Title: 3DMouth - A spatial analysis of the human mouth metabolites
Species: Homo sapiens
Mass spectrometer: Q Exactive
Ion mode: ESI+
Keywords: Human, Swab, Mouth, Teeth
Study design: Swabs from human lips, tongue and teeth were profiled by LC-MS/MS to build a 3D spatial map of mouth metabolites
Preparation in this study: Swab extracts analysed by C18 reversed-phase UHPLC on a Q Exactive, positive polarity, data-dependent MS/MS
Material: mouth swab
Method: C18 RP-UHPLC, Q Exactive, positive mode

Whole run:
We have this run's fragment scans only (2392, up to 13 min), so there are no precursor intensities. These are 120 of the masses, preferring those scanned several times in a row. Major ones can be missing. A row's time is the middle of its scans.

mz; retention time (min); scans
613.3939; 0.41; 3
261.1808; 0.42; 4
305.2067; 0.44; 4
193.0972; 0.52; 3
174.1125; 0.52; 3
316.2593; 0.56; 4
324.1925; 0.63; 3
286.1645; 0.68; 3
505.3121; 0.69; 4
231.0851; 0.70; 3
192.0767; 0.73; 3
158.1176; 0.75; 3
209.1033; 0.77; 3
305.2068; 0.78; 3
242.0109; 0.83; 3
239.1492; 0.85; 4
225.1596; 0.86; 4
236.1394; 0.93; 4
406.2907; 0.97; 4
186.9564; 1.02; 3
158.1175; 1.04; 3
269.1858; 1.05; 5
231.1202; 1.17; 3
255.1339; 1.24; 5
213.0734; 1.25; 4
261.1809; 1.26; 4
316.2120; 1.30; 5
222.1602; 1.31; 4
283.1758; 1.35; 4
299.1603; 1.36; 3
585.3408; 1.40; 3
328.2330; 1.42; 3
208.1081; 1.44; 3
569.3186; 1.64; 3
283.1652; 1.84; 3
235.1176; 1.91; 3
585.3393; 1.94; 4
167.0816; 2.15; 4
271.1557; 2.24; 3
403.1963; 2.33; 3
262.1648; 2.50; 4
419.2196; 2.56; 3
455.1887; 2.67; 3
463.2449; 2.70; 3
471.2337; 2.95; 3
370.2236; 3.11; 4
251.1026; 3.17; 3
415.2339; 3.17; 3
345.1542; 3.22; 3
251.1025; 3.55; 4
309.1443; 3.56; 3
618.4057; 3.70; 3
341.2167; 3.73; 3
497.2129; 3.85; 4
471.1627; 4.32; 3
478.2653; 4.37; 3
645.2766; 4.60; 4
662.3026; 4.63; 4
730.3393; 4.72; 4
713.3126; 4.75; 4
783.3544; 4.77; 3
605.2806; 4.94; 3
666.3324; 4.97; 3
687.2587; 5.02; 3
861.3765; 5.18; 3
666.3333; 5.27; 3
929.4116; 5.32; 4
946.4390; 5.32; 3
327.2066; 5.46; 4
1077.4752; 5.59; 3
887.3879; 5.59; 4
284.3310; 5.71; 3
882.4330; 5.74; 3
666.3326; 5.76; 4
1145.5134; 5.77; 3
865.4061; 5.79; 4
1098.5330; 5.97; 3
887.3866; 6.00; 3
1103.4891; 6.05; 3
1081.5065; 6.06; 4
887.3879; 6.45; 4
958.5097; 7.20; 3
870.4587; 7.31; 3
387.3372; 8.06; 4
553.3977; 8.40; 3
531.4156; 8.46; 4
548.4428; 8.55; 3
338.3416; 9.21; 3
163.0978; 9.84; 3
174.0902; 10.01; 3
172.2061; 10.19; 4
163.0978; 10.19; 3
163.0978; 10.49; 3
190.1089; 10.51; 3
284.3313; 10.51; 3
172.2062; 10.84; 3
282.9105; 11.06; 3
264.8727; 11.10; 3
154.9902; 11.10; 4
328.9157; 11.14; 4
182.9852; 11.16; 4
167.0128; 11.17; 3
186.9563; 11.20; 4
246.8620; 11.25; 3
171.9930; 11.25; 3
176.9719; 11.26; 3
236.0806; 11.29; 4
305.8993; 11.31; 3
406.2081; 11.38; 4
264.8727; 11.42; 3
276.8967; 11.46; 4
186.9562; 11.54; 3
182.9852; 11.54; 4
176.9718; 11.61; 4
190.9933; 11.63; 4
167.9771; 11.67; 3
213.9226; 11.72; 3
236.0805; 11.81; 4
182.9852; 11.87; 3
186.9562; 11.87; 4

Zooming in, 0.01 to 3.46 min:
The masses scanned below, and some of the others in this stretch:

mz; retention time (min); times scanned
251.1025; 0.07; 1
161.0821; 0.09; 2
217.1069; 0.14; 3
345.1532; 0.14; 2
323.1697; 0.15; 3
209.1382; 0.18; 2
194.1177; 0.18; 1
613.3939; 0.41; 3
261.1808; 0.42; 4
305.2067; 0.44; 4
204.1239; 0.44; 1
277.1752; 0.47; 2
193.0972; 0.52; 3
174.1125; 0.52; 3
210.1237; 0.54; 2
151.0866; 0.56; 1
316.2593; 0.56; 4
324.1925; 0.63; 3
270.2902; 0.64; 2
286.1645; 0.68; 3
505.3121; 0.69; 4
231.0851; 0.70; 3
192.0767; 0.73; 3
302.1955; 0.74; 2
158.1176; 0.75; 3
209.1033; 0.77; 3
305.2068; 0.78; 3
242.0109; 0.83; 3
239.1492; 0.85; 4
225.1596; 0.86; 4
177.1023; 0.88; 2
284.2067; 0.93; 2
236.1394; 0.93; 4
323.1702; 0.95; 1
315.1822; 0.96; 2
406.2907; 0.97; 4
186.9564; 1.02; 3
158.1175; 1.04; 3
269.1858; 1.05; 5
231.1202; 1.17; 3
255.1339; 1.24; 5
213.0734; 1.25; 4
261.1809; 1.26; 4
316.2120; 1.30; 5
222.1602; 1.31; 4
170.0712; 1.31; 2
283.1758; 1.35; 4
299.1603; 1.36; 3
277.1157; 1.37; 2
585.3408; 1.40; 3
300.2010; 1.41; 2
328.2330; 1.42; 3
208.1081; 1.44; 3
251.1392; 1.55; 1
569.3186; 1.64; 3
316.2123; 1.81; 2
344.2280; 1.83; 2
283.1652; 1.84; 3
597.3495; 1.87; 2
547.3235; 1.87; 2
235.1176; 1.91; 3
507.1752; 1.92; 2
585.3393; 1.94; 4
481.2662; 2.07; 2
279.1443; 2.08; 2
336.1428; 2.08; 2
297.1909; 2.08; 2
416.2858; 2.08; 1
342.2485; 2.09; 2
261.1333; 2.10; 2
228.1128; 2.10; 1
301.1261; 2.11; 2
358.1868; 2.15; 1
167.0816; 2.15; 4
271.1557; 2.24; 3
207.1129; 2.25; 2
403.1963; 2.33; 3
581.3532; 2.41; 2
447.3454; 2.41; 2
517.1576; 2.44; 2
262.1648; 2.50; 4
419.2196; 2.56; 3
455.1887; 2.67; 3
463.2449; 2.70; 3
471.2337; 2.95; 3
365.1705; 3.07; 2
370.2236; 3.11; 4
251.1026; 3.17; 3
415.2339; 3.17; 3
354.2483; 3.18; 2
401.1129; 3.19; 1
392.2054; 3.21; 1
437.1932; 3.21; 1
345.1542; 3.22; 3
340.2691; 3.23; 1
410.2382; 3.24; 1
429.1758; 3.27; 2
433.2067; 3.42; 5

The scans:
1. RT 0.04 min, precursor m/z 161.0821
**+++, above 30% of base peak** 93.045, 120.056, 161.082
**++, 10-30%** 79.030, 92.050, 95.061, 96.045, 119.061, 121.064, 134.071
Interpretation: Ion formula C8H9N4+; adduct and structure open.
Peak formulas, by exact mass:
m/z 79.030 C4H3N2+ (loss of C4H6N2)
m/z 92.050 C6H6N+ (loss of C2H3N3)
m/z 93.045 C5H5N2+ (loss of C3H4N2)
m/z 95.061 C5H7N2+ (loss of C3H2N2)
m/z 119.061 C7H7N2+ (loss of CH2N2)
m/z 120.056 C6H6N3+ (loss of C2H3N)
m/z 134.071 C7H8N3+ (loss of HCN)
m/z 161.082 C8H9N4+ precursor

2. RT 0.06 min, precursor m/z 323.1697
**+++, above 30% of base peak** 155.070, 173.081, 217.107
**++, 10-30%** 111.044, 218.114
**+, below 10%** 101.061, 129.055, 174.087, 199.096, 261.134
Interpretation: Ion formula C14H27O8+; adduct and structure open.
Peak formulas, by exact mass:
m/z 101.061 C5H9O2+
m/z 111.044 C6H7O2+
m/z 129.055 C6H9O3+ (loss of C8H18O5)
m/z 173.081 C8H13O4+ (loss of C6H14O4)
m/z 217.107 C10H17O5+ (loss of C4H10O3)
m/z 261.134 C12H21O6+ (loss of C2H6O2)

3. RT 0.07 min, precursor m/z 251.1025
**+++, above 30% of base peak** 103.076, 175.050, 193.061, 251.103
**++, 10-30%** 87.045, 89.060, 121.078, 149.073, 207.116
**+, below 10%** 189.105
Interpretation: Best formula C12H14N2O4 as [M+H]+; not identified further.
Peak formulas, by exact mass:
m/z 87.045 C4H7O2+ (loss of C8H8N2O2)
m/z 89.060 C4H9O2+ (loss of C8H6N2O2)
m/z 103.076 C5H11O2+ (loss of C7H4N2O2)
m/z 121.078 C7H9N2+ (loss of C5H6O4)
m/z 175.050 C9H7N2O2+ (loss of C3H8O2)
m/z 193.061 C9H9N2O3+ (loss of C3H6O)
m/z 251.103 C12H15N2O4+ precursor

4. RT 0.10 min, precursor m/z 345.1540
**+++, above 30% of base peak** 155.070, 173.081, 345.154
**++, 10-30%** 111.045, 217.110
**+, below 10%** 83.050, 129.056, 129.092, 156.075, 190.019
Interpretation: Ion formula C16H25O8+; adduct and structure open.
Peak formulas, by exact mass:
m/z 83.050 C5H7O+
m/z 111.045 C6H7O2+
m/z 129.056 C6H9O3+
m/z 129.092 C7H13O2+
m/z 173.081 C8H13O4+ (loss of C8H12O4)
m/z 345.154 C16H25O8+ precursor

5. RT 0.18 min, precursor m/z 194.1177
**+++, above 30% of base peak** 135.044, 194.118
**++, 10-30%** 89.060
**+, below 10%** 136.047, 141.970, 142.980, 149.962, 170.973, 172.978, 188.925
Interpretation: Ion formula C11H16NO2+; adduct and structure open.
Peak formulas, by exact mass:
m/z 135.044 C8H7O2+ (loss of C3H9N)
m/z 194.118 C11H16NO2+ precursor

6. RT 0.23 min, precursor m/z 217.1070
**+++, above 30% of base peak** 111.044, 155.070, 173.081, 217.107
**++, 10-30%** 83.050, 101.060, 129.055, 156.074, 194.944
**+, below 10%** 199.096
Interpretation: Ion formula C10H17O5+; adduct and structure open.
Peak formulas, by exact mass:
m/z 83.050 C5H7O+ (loss of C5H10O4)
m/z 101.060 C5H9O2+ (loss of C5H8O3)
m/z 111.044 C6H7O2+ (loss of C4H10O3)
m/z 129.055 C6H9O3+ (loss of C4H8O2)
m/z 173.081 C8H13O4+ (loss of C2H4O)
m/z 199.096 C10H15O4+ (loss of H2O)
m/z 217.107 C10H17O5+ precursor

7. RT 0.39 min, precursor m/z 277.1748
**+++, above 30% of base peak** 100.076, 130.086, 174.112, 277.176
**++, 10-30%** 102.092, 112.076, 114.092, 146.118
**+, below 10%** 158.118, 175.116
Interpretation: C12H25N2O5+; most likely C12H24N2O5 as [M+H]+. No structure assigned. Likely class: Oxazinanes.
Peak formulas, by exact mass:
m/z 100.076 C5H10NO+ (loss of C7H15NO4)
m/z 102.092 C5H12NO+ (loss of C7H13NO4)
m/z 112.076 C6H10NO+ (loss of C6H15NO4)
m/z 114.092 C6H12NO+ (loss of C6H13NO4)
m/z 130.086 C6H12NO2+ (loss of C6H13NO3)
m/z 146.118 C7H16NO2+ (loss of C5H9NO3)
m/z 158.118 C8H16NO2+ (loss of C4H9NO3)
m/z 174.112 C8H16NO3+ (loss of C4H9NO2)
m/z 277.176 C12H25N2O5+ precursor
Chance of each structure for C12H24N2O5 [M+H]+:
0.15 [O-][N+]1(CCOCC[N+]2([O-])CCOCC2)CCOCC1 (in silico)
0.04 4-[2-(2-morpholin-4-yloxyethoxy)ethoxy]morpholine, C(CON1CCOCC1)OCCON1CCOCC1
0.81 something else

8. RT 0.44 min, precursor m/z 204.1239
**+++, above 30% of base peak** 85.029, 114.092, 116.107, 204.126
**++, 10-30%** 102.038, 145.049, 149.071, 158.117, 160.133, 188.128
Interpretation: Ion formula C9H18NO4+; adduct and structure open.
Peak formulas, by exact mass:
m/z 85.029 C4H5O2+ (loss of C5H13NO2)
m/z 114.092 C6H12NO+ (loss of C3H6O3)
m/z 116.107 C6H14NO+ (loss of C3H4O3)
m/z 145.049 C6H9O4+ (loss of C3H9N)
m/z 158.117 C8H16NO2+ (loss of CH2O2)
m/z 160.133 C8H18NO2+ (loss of CO2)
m/z 204.126 C9H18NO4+ precursor

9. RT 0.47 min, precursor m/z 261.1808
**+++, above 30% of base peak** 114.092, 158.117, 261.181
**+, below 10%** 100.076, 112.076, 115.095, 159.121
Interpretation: C12H25N2O4+; most likely C12H24N2O4 as [M+H]+. No structure assigned.
Peak formulas, by exact mass:
m/z 100.076 C5H10NO+ (loss of C7H15NO3)
m/z 112.076 C6H10NO+ (loss of C6H15NO3)
m/z 114.092 C6H12NO+ (loss of C6H13NO3)
m/z 158.117 C8H16NO2+ (loss of C4H9NO2)
m/z 261.181 C12H25N2O4+ precursor
Chance of each structure for C12H24N2O4 [M+H]+:
0.12 [O-][N+]1(CCOCCN2CCOCC2)CCOCC1 (in silico)
0.88 something else

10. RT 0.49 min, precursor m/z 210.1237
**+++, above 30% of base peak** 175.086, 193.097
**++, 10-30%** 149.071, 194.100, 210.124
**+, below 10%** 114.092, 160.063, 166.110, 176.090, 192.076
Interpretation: C10H16N3O2+; most likely C10H15N3O2 as [M+H]+. No structure assigned.
Peak formulas, by exact mass:
m/z 114.092 C6H12NO+ (loss of C4H4N2O)
m/z 149.071 C8H9N2O+ (loss of C2H7NO)
m/z 175.086 C10H11N2O+ (loss of H2O + NH3)
m/z 193.097 C10H13N2O2+ (loss of NH3)
m/z 210.124 C10H16N3O2+ precursor

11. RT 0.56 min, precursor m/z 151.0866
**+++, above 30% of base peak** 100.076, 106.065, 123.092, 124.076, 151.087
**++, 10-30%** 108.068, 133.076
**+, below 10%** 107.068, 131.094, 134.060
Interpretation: C8H11N2O+; most likely C8H10N2O as [M+H]+. No structure assigned.
Peak formulas, by exact mass:
m/z 106.065 C7H8N+ (loss of CH3NO)
m/z 123.092 C7H11N2+ (loss of CO)
m/z 124.076 C7H10NO+ (loss of HCN)
m/z 133.076 C8H9N2+ (loss of H2O)
m/z 134.060 C8H8NO+ (loss of NH3)
m/z 151.087 C8H11N2O+ precursor

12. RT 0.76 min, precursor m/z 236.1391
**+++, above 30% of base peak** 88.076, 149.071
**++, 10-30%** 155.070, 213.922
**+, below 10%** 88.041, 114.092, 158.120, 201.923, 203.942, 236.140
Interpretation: C12H18N3O2+; most likely C12H17N3O2 as [M+H]+. No structure assigned.
Peak formulas, by exact mass:
m/z 88.041 C3H6NO2+ (loss of C9H12N2)
m/z 88.076 C4H10NO+ (loss of C8H8N2O)
m/z 114.092 C6H12NO+ (loss of C6H6N2O)
m/z 149.071 C8H9N2O+ (loss of C4H9NO)
m/z 236.140 C12H18N3O2+ precursor
Chance of each structure for C12H17N3O2 [M+H]+:
0.23 N-(3-amino-4-methylphenyl)morpholine-4-carboxamide, Cc1ccc(NC(=O)N2CCOCC2)cc1N
0.05 N-(5-amino-2-methylphenyl)morpholine-4-carboxamide, Cc1ccc(N)cc1NC(=O)N1CCOCC1
0.72 something else

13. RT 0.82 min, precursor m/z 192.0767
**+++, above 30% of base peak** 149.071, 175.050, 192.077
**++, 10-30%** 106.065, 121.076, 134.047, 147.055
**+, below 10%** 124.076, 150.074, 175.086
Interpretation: Ion formula C9H10N3O2+; adduct and structure open.
Peak formulas, by exact mass:
m/z 106.065 C7H8N+ (loss of C2H2N2O2)
m/z 121.076 C7H9N2+ (loss of C2HNO2)
m/z 124.076 C7H10NO+ (loss of C2N2O)
m/z 147.055 C8H7N2O+ (loss of CH3NO)
m/z 149.071 C8H9N2O+ (loss of HNCO)
m/z 175.050 C9H7N2O2+ (loss of NH3)
m/z 192.077 C9H10N3O2+ precursor

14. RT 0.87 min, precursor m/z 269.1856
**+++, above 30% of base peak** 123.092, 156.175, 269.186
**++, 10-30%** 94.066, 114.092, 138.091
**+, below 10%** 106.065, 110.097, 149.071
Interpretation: Ion formula C14H25N2O3+; adduct and structure open.
Peak formulas, by exact mass:
m/z 94.066 C6H8N+ (loss of C8H17NO3)
m/z 106.065 C7H8N+ (loss of C7H17NO3)
m/z 110.097 C7H12N+ (loss of C7H13NO3)
m/z 114.092 C6H12NO+ (loss of C8H13NO2)
m/z 123.092 C7H11N2+ (loss of C7H14O3)
m/z 138.091 C8H12NO+ (loss of C6H13NO2)
m/z 156.175 C10H22N+ (loss of C4H3NO3)
m/z 269.186 C14H25N2O3+ precursor

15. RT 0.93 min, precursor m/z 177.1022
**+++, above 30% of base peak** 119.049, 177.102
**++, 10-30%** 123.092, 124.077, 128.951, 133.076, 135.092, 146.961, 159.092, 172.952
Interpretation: C10H13N2O+; most likely C10H12N2O as [M+H]+. No structure assigned.
Peak formulas, by exact mass:
m/z 119.049 C8H7O+ (loss of C2H6N2)
m/z 123.092 C7H11N2+ (loss of C3H2O)
m/z 124.077 C7H10NO+ (loss of C3H3N)
m/z 133.076 C8H9N2+ (loss of C2H4O)
m/z 135.092 C8H11N2+ (loss of C2H2O)
m/z 159.092 C10H11N2+ (loss of H2O)
m/z 177.102 C10H13N2O+ precursor
Chance of each structure for C10H12N2O [M+H]+:
0.17 N-(3-amino-4-methylphenyl)prop-2-enamide, C=CC(=O)Nc1ccc(C)c(N)c1
0.83 something else

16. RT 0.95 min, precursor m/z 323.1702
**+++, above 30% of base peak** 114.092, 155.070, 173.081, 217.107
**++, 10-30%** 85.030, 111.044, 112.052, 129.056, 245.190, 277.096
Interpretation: Ion formula C14H27O8+; adduct and structure open.
Peak formulas, by exact mass:
m/z 85.030 C4H5O2+
m/z 111.044 C6H7O2+
m/z 129.056 C6H9O3+ (loss of C8H18O5)
m/z 173.081 C8H13O4+ (loss of C6H14O4)
m/z 217.107 C10H17O5+ (loss of C4H10O3)

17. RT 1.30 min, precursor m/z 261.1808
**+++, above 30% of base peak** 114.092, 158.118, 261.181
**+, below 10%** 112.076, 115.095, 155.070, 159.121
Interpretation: C12H25N2O4+; most likely C12H24N2O4 as [M+H]+. No structure assigned.
Peak formulas, by exact mass:
m/z 112.076 C6H10NO+ (loss of C6H15NO3)
m/z 114.092 C6H12NO+ (loss of C6H13NO3)
m/z 158.118 C8H16NO2+ (loss of C4H9NO2)
m/z 261.181 C12H25N2O4+ precursor
Chance of each structure for C12H24N2O4 [M+H]+:
0.12 [O-][N+]1(CCOCCN2CCOCC2)CCOCC1 (in silico)
0.88 something else

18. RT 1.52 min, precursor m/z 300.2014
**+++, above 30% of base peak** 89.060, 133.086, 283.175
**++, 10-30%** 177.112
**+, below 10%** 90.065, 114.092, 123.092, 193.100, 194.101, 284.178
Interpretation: [M+NH4]+ of C12H26O7: Hexaethylene glycol, OCCOCCOCCOCCOCCOCCO.
Peak formulas, by exact mass:
m/z 89.060 C4H9O2+
m/z 133.086 C6H13O3+
m/z 283.175 C12H27O7+ (loss of NH3)
Chance of each structure for C12H26O7 [M+NH4]+:
0.92 Hexaethylene glycol, OCCOCCOCCOCCOCCOCCO
0.08 something else

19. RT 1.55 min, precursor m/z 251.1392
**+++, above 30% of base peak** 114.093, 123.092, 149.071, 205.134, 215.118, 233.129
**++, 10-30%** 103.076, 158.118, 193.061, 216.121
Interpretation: C13H19N2O3+; most likely C13H18N2O3 as [M+H]+. No structure assigned.
Peak formulas, by exact mass:
m/z 103.076 C5H11O2+ (loss of C8H8N2O)
m/z 114.093 C6H12NO+ (loss of C7H7NO2)
m/z 123.092 C7H11N2+ (loss of C6H8O3)
m/z 149.071 C8H9N2O+ (loss of C5H10O2)
m/z 158.118 C8H16NO2+ (loss of C5H3NO)
m/z 193.061 C9H9N2O3+ (loss of C4H10)
m/z 205.134 C12H17N2O+ (loss of CH2O2)
m/z 215.118 C13H15N2O+ (loss of 2 H2O)
m/z 233.129 C13H17N2O2+ (loss of H2O)

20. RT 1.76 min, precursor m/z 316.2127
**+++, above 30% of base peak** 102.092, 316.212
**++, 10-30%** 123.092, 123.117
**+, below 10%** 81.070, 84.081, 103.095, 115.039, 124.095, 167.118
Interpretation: C16H30NO5+; most likely C16H29NO5 as [M+H]+. No structure assigned.
Peak formulas, by exact mass:
m/z 81.070 C6H9+
m/z 84.081 C5H10N+
m/z 102.092 C5H12NO+
m/z 115.039 C5H7O3+
m/z 123.117 C9H15+ (loss of C7H15NO5)
m/z 316.212 C16H30NO5+ precursor
Chance of each structure for C16H29NO5 [M+H]+:
0.11 COC(=O)CCC(=O)OCCN1C(C)(C)CC(O)CC1(C)C
0.03 CC1(C)CC(OC(=O)CCCC(=O)O)CC(C)(C)N1CCO (in silico)
0.03 COC(=O)CCC(=O)OC1CC(C)(C)N(CCO)C(C)(C)C1 (in silico)
0.83 something else

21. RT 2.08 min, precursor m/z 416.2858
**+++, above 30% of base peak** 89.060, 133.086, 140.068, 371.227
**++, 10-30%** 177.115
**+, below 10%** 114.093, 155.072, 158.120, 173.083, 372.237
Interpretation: Ion formula probably C18H42NO9+. A better scan would help confirm this.
Peak formulas, by exact mass:
m/z 89.060 C4H9O2+
m/z 133.086 C6H13O3+
m/z 173.083 C8H13O4+
m/z 371.227 C16H35O9+ (loss of C2H7N)

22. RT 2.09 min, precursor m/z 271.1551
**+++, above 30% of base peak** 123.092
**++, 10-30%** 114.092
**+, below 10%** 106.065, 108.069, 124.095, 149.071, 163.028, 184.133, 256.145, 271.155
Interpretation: Ion formula probably C15H19N4O+.
Peak formulas, by exact mass:
m/z 106.065 C7H8N+ (loss of C8H11N3O)
m/z 114.092 C6H12NO+ (loss of C9H7N3)
m/z 123.092 C7H11N2+ (loss of C8H8N2O)
m/z 149.071 C8H9N2O+ (loss of C7H10N2)
m/z 271.155 C15H19N4O+ precursor
Chance of each structure for C15H18N4O [M+H]+:
0.23 1,3-bis(5-amino-2-methylphenyl)urea, Cc1ccc(N)cc1NC(=O)Nc1cc(N)ccc1C
0.07 1,3-bis(3-amino-4-methylphenyl)urea, Cc1ccc(NC(=O)Nc2ccc(C)c(N)c2)cc1N
0.70 something else

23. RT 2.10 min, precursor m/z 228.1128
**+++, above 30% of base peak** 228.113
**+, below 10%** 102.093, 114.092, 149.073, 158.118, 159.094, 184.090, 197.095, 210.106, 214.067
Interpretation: Ion formula probably C13H14N3O+.

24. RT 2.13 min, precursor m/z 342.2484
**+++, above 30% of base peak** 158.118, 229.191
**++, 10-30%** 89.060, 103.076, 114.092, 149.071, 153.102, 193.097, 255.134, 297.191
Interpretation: Ion formula probably C15H36NO7+. A better scan would help confirm this. Some main peaks are unassigned, so the spectrum may be mixed.

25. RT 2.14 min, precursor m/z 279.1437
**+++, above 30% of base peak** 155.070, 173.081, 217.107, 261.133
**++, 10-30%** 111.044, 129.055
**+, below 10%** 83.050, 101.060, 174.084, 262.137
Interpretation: [M+H]+ of C12H22O7; a weak lead is O=C(CCCCC(=O)OCCOCCO)OCCO or something close to it.
Peak formulas, by exact mass:
m/z 83.050 C5H7O+ (loss of C7H16O6)
m/z 101.060 C5H9O2+ (loss of C7H14O5)
m/z 111.044 C6H7O2+
m/z 129.055 C6H9O3+ (loss of C6H14O4)
m/z 173.081 C8H13O4+ (loss of C4H10O3)
m/z 217.107 C10H17O5+ (loss of C2H6O2)
m/z 261.133 C12H21O6+ (loss of H2O)
Chance of each structure for C12H22O7 [M+H]+:
0.27 O=C(CCCCC(=O)OCCOCCO)OCCO
0.03 6-[2-[2-(2-hydroxyethoxy)ethoxy]ethoxy]-6-oxohexanoic acid, O=C(O)CCCCC(=O)OCCOCCOCCO
0.70 something else

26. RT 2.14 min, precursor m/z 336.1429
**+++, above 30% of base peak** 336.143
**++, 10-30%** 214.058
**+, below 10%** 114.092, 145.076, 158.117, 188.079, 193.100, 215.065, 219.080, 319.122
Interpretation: C16H19N5NaO2+; most likely C16H19N5O2 as [M+Na]+. No structure assigned.
Peak formulas, by exact mass:
m/z 114.092 C6H12NO+
m/z 158.117 C8H16NO2+ (loss of C8H3N4Na)
m/z 188.079 C8H11N3NaO+ (loss of C8H8N2O)
m/z 214.058 C9H9N3NaO2+ (loss of C7H10N2)
m/z 336.143 C16H19N5NaO2+ precursor

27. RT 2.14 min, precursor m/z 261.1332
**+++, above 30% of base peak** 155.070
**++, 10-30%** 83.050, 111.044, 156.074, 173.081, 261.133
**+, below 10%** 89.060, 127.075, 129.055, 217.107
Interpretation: Probably not a sample metabolite as such: magnesium adduct ion, MgC12H19N3O2+.

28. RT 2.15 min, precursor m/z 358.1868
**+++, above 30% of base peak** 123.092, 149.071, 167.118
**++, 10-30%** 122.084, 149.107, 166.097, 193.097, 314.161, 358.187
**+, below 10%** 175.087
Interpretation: C18H24N5O3+; most likely C18H23N5O3 as [M+H]+. No structure assigned.
Peak formulas, by exact mass:
m/z 123.092 C7H11N2+
m/z 149.071 C8H9N2O+
m/z 149.107 C9H13N2+
m/z 166.097 C8H12N3O+ (loss of C10H12N2O2)
m/z 167.118 C9H15N2O+ (loss of C9H9N3O2)
m/z 175.087 C10H11N2O+ (loss of C8H13N3O2)
m/z 193.097 C10H13N2O2+ (loss of C8H11N3O)
m/z 314.161 C16H20N5O2+ (loss of C2H4O)
m/z 358.187 C18H24N5O3+ precursor

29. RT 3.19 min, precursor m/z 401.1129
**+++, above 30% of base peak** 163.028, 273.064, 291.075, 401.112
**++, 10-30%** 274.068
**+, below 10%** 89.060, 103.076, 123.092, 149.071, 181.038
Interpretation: Low-mass fragments fit 89.060 C4H9O2+. Tentative formulas, best first: C23H17N2O5+ 0.11. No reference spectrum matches.

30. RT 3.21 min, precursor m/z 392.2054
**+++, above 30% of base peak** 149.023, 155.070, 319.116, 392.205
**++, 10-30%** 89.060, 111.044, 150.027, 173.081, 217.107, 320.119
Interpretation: Ion formula probably C20H27N5NaO2+. Another ion of the same compound would help confirm this.
Peak formulas, by exact mass:
m/z 111.044 C6H7O2+
m/z 173.081 C7H10N4Na+
m/z 217.107 C9H14N4NaO+ (loss of C11H13NO)
m/z 319.116 C16H16N4NaO2+ (loss of C4H11N)
m/z 392.205 C20H27N5NaO2+ precursor

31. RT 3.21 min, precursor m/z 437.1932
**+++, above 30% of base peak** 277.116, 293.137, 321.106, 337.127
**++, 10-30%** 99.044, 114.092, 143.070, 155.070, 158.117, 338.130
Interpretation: Tentative formulas, best first: C21H29N2O8+ 0.11. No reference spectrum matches.

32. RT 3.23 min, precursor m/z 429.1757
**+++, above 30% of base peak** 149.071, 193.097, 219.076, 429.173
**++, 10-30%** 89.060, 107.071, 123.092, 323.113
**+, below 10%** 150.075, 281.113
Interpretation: Low-mass fragments fit 107.071 C4H11O3+, 89.060 C4H9O2+. Commonly read as 89.060 (polyethylene glycol unit), though other structures fit. No formula scored well. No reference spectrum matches.

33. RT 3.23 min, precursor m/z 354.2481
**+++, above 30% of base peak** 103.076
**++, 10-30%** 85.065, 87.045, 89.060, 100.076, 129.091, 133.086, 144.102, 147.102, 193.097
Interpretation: C16H36NO7+; most likely C16H32O7 as [M+NH4]+. No structure assigned. A better scan would help confirm this.
Peak formulas, by exact mass:
m/z 85.065 C5H9O+
m/z 87.045 C4H7O2+
m/z 89.060 C4H9O2+
m/z 103.076 C5H11O2+
m/z 129.091 C7H13O2+
m/z 133.086 C6H13O3+
m/z 147.102 C7H15O3+

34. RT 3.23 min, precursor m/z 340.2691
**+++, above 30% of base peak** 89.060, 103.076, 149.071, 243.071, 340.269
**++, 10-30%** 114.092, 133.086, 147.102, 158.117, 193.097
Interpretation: Ion formula probably C16H38NO6+.
Peak formulas, by exact mass:
m/z 89.060 C4H9O2+
m/z 103.076 C5H11O2+
m/z 133.086 C6H13O3+
m/z 147.102 C7H15O3+
m/z 158.117 C8H16NO2+
m/z 340.269 C16H38NO6+ precursor

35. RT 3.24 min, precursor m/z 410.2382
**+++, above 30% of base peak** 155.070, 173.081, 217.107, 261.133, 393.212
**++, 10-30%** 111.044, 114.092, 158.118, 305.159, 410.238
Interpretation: C18H36NO9+; most likely C18H32O9 as [M+NH4]+. No structure assigned.
Peak formulas, by exact mass:
m/z 111.044 C6H7O2+
m/z 158.118 C8H16NO2+
m/z 173.081 C8H13O4+
m/z 217.107 C10H17O5+ (loss of C8H19NO4)
m/z 261.133 C12H21O6+ (loss of C6H15NO3)
m/z 305.159 C14H25O7+ (loss of C4H11NO2)
m/z 393.212 C18H33O9+ (loss of NH3)
m/z 410.238 C18H36NO9+ precursor
Chance of each structure for C18H32O9 [M+NH4]+:
0.12 O=C1CCCCC(=O)OCCOCCOCCOCCOCCOCCO1 (in silico)
0.88 something else

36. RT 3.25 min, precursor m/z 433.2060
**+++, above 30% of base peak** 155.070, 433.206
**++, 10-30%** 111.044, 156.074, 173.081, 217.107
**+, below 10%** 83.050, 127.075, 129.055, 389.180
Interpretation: [M+H]+ of C20H32O10; best candidate, uncertain: 1,4,7,14,17,20-hexaoxacyclohexacosane-8,13,21,26-tetrone, O=C1CCCCC(=O)OCCOCCOC(=O)CCCCC(=O)OCCOCCO1.
Peak formulas, by exact mass:
m/z 83.050 C5H7O+
m/z 111.044 C6H7O2+
m/z 127.075 C7H11O2+
m/z 129.055 C6H9O3+
m/z 173.081 C8H13O4+
m/z 217.107 C10H17O5+
m/z 389.180 C18H29O9+ (loss of C2H4O)
m/z 433.206 C20H33O10+ precursor
Chance of each structure for C20H32O10 [M+H]+:
0.67 1,4,7,14,17,20-hexaoxacyclohexacosane-8,13,21,26-tetrone, O=C1CCCCC(=O)OCCOCCOC(=O)CCCCC(=O)OCCOCCO1
0.33 something else

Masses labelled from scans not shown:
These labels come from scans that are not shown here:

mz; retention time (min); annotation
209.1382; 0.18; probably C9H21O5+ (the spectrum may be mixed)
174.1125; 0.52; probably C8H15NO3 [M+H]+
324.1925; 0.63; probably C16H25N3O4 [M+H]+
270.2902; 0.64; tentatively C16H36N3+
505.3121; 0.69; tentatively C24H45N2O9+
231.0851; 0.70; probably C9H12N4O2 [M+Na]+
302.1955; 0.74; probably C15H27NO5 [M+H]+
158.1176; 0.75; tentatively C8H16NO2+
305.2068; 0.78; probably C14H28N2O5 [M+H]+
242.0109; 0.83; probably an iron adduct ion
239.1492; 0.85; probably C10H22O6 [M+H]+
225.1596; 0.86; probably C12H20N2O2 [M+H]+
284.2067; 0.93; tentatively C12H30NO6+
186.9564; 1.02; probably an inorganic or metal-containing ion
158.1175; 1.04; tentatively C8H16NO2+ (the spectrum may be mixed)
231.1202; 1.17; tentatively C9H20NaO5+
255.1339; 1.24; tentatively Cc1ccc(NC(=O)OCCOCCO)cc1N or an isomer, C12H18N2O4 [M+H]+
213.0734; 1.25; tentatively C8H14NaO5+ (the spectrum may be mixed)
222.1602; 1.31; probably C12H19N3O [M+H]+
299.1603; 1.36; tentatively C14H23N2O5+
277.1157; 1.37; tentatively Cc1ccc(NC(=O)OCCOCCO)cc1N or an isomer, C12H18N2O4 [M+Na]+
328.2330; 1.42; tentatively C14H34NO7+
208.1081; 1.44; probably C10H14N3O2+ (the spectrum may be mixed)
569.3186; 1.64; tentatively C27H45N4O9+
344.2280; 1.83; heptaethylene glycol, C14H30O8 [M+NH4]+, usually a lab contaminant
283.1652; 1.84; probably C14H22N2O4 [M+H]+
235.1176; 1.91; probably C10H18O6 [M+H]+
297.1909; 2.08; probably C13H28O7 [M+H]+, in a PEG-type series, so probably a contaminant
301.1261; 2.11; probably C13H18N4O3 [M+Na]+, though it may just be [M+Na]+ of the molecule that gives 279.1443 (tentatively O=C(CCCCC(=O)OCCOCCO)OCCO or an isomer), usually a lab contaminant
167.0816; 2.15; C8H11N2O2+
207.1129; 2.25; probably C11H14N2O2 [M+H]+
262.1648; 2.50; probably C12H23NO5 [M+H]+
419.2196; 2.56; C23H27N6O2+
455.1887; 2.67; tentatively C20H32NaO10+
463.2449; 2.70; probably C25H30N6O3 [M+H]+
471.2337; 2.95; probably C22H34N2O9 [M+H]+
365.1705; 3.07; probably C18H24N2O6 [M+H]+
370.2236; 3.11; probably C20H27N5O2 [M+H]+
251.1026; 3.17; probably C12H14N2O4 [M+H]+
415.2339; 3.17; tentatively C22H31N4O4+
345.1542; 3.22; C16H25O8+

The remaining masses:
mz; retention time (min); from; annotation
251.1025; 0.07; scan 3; probably C12H14N2O4 [M+H]+
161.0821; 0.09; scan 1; C8H9N4+
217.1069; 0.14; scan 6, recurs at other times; C10H17O5+ (perhaps background, or a peak's tail)
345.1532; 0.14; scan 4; C16H25O8+
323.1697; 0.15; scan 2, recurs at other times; C14H27O8+ (perhaps background, or a peak's tail)
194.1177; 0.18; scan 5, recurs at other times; C11H16NO2+ (perhaps background, or a peak's tail)
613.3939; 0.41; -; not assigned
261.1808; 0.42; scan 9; probably C12H24N2O4 [M+H]+
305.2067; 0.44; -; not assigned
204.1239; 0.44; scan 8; C9H18NO4+
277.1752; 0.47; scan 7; probably C12H24N2O5 [M+H]+
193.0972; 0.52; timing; probably [M+H-NH3]+ of the molecule that gives 210.1237 (C10H15N3O2)
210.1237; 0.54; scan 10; probably C10H15N3O2 [M+H]+
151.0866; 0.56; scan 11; probably C8H10N2O [M+H]+
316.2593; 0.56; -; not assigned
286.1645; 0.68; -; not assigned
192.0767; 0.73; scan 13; C9H10N3O2+
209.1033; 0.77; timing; probably [M+H]+ of the molecule that gives 231.0851 (C9H12N4O2)
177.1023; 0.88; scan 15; probably C10H12N2O [M+H]+
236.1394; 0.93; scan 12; probably C12H17N3O2 [M+H]+
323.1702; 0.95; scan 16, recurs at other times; C14H27O8+ (perhaps background, or a peak's tail)
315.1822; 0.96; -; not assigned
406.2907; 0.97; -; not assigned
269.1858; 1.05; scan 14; C14H25N2O3+
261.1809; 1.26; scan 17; probably C12H24N2O4 [M+H]+
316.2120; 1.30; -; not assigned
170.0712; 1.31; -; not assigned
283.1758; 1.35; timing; probably [M+H]+ of the molecule that gives 300.2010 (Hexaethylene glycol), usually a lab contaminant
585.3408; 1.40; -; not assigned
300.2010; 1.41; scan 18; Hexaethylene glycol, C12H26O7 [M+NH4]+, usually a lab contaminant
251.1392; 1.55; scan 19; probably C13H18N2O3 [M+H]+
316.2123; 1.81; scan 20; probably C16H29NO5 [M+H]+
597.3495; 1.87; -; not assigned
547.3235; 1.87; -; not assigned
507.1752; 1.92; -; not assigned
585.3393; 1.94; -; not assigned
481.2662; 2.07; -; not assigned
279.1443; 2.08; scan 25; tentatively O=C(CCCCC(=O)OCCOCCO)OCCO or an isomer, C12H22O7 [M+H]+, usually a lab contaminant
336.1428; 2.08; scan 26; probably C16H19N5O2 [M+Na]+
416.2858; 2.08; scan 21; tentatively C18H42NO9+
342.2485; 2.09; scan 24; tentatively C15H36NO7+ (the spectrum may be mixed), in a PEG-type series, so probably a contaminant
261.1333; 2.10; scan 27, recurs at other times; probably a magnesium adduct ion (perhaps background, or a peak's tail)
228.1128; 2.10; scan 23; tentatively C13H14N3O+
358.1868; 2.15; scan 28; probably C18H23N5O3 [M+H]+
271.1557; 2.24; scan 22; tentatively C15H19N4O+
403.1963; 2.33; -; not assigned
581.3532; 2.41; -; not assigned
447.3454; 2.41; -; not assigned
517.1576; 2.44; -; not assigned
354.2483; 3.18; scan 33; probably C16H32O7 [M+NH4]+, in a PEG-type series, so probably a contaminant
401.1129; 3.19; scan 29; not assigned
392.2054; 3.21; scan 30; tentatively C20H27N5NaO2+
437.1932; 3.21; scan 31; not assigned
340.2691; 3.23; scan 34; tentatively C16H38NO6+
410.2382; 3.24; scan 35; probably C18H32O9 [M+NH4]+
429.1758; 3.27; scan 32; not assigned
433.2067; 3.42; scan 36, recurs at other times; tentatively 1,4,7,14,17,20-hexaoxacyclohexacosane-8,13,21,26-tetrone, C20H32O10 [M+H]+, usually a lab contaminant (perhaps background, or a peak's tail)

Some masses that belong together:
- At 0.54 min, 2 masses probably come from one molecule, C10H15N3O2: 210.1237 [M+H]+ and 193.0972 [M+H-NH3]+.
- At 0.70 min, 2 masses probably come from one molecule, C9H12N4O2: 231.0851 [M+Na]+ and 209.1033 [M+H]+.
- At 1.41 min, 2 masses probably come from one molecule, Hexaethylene glycol (C12H26O7), usually a lab contaminant: 300.2010 [M+NH4]+ and 283.1758 [M+H]+.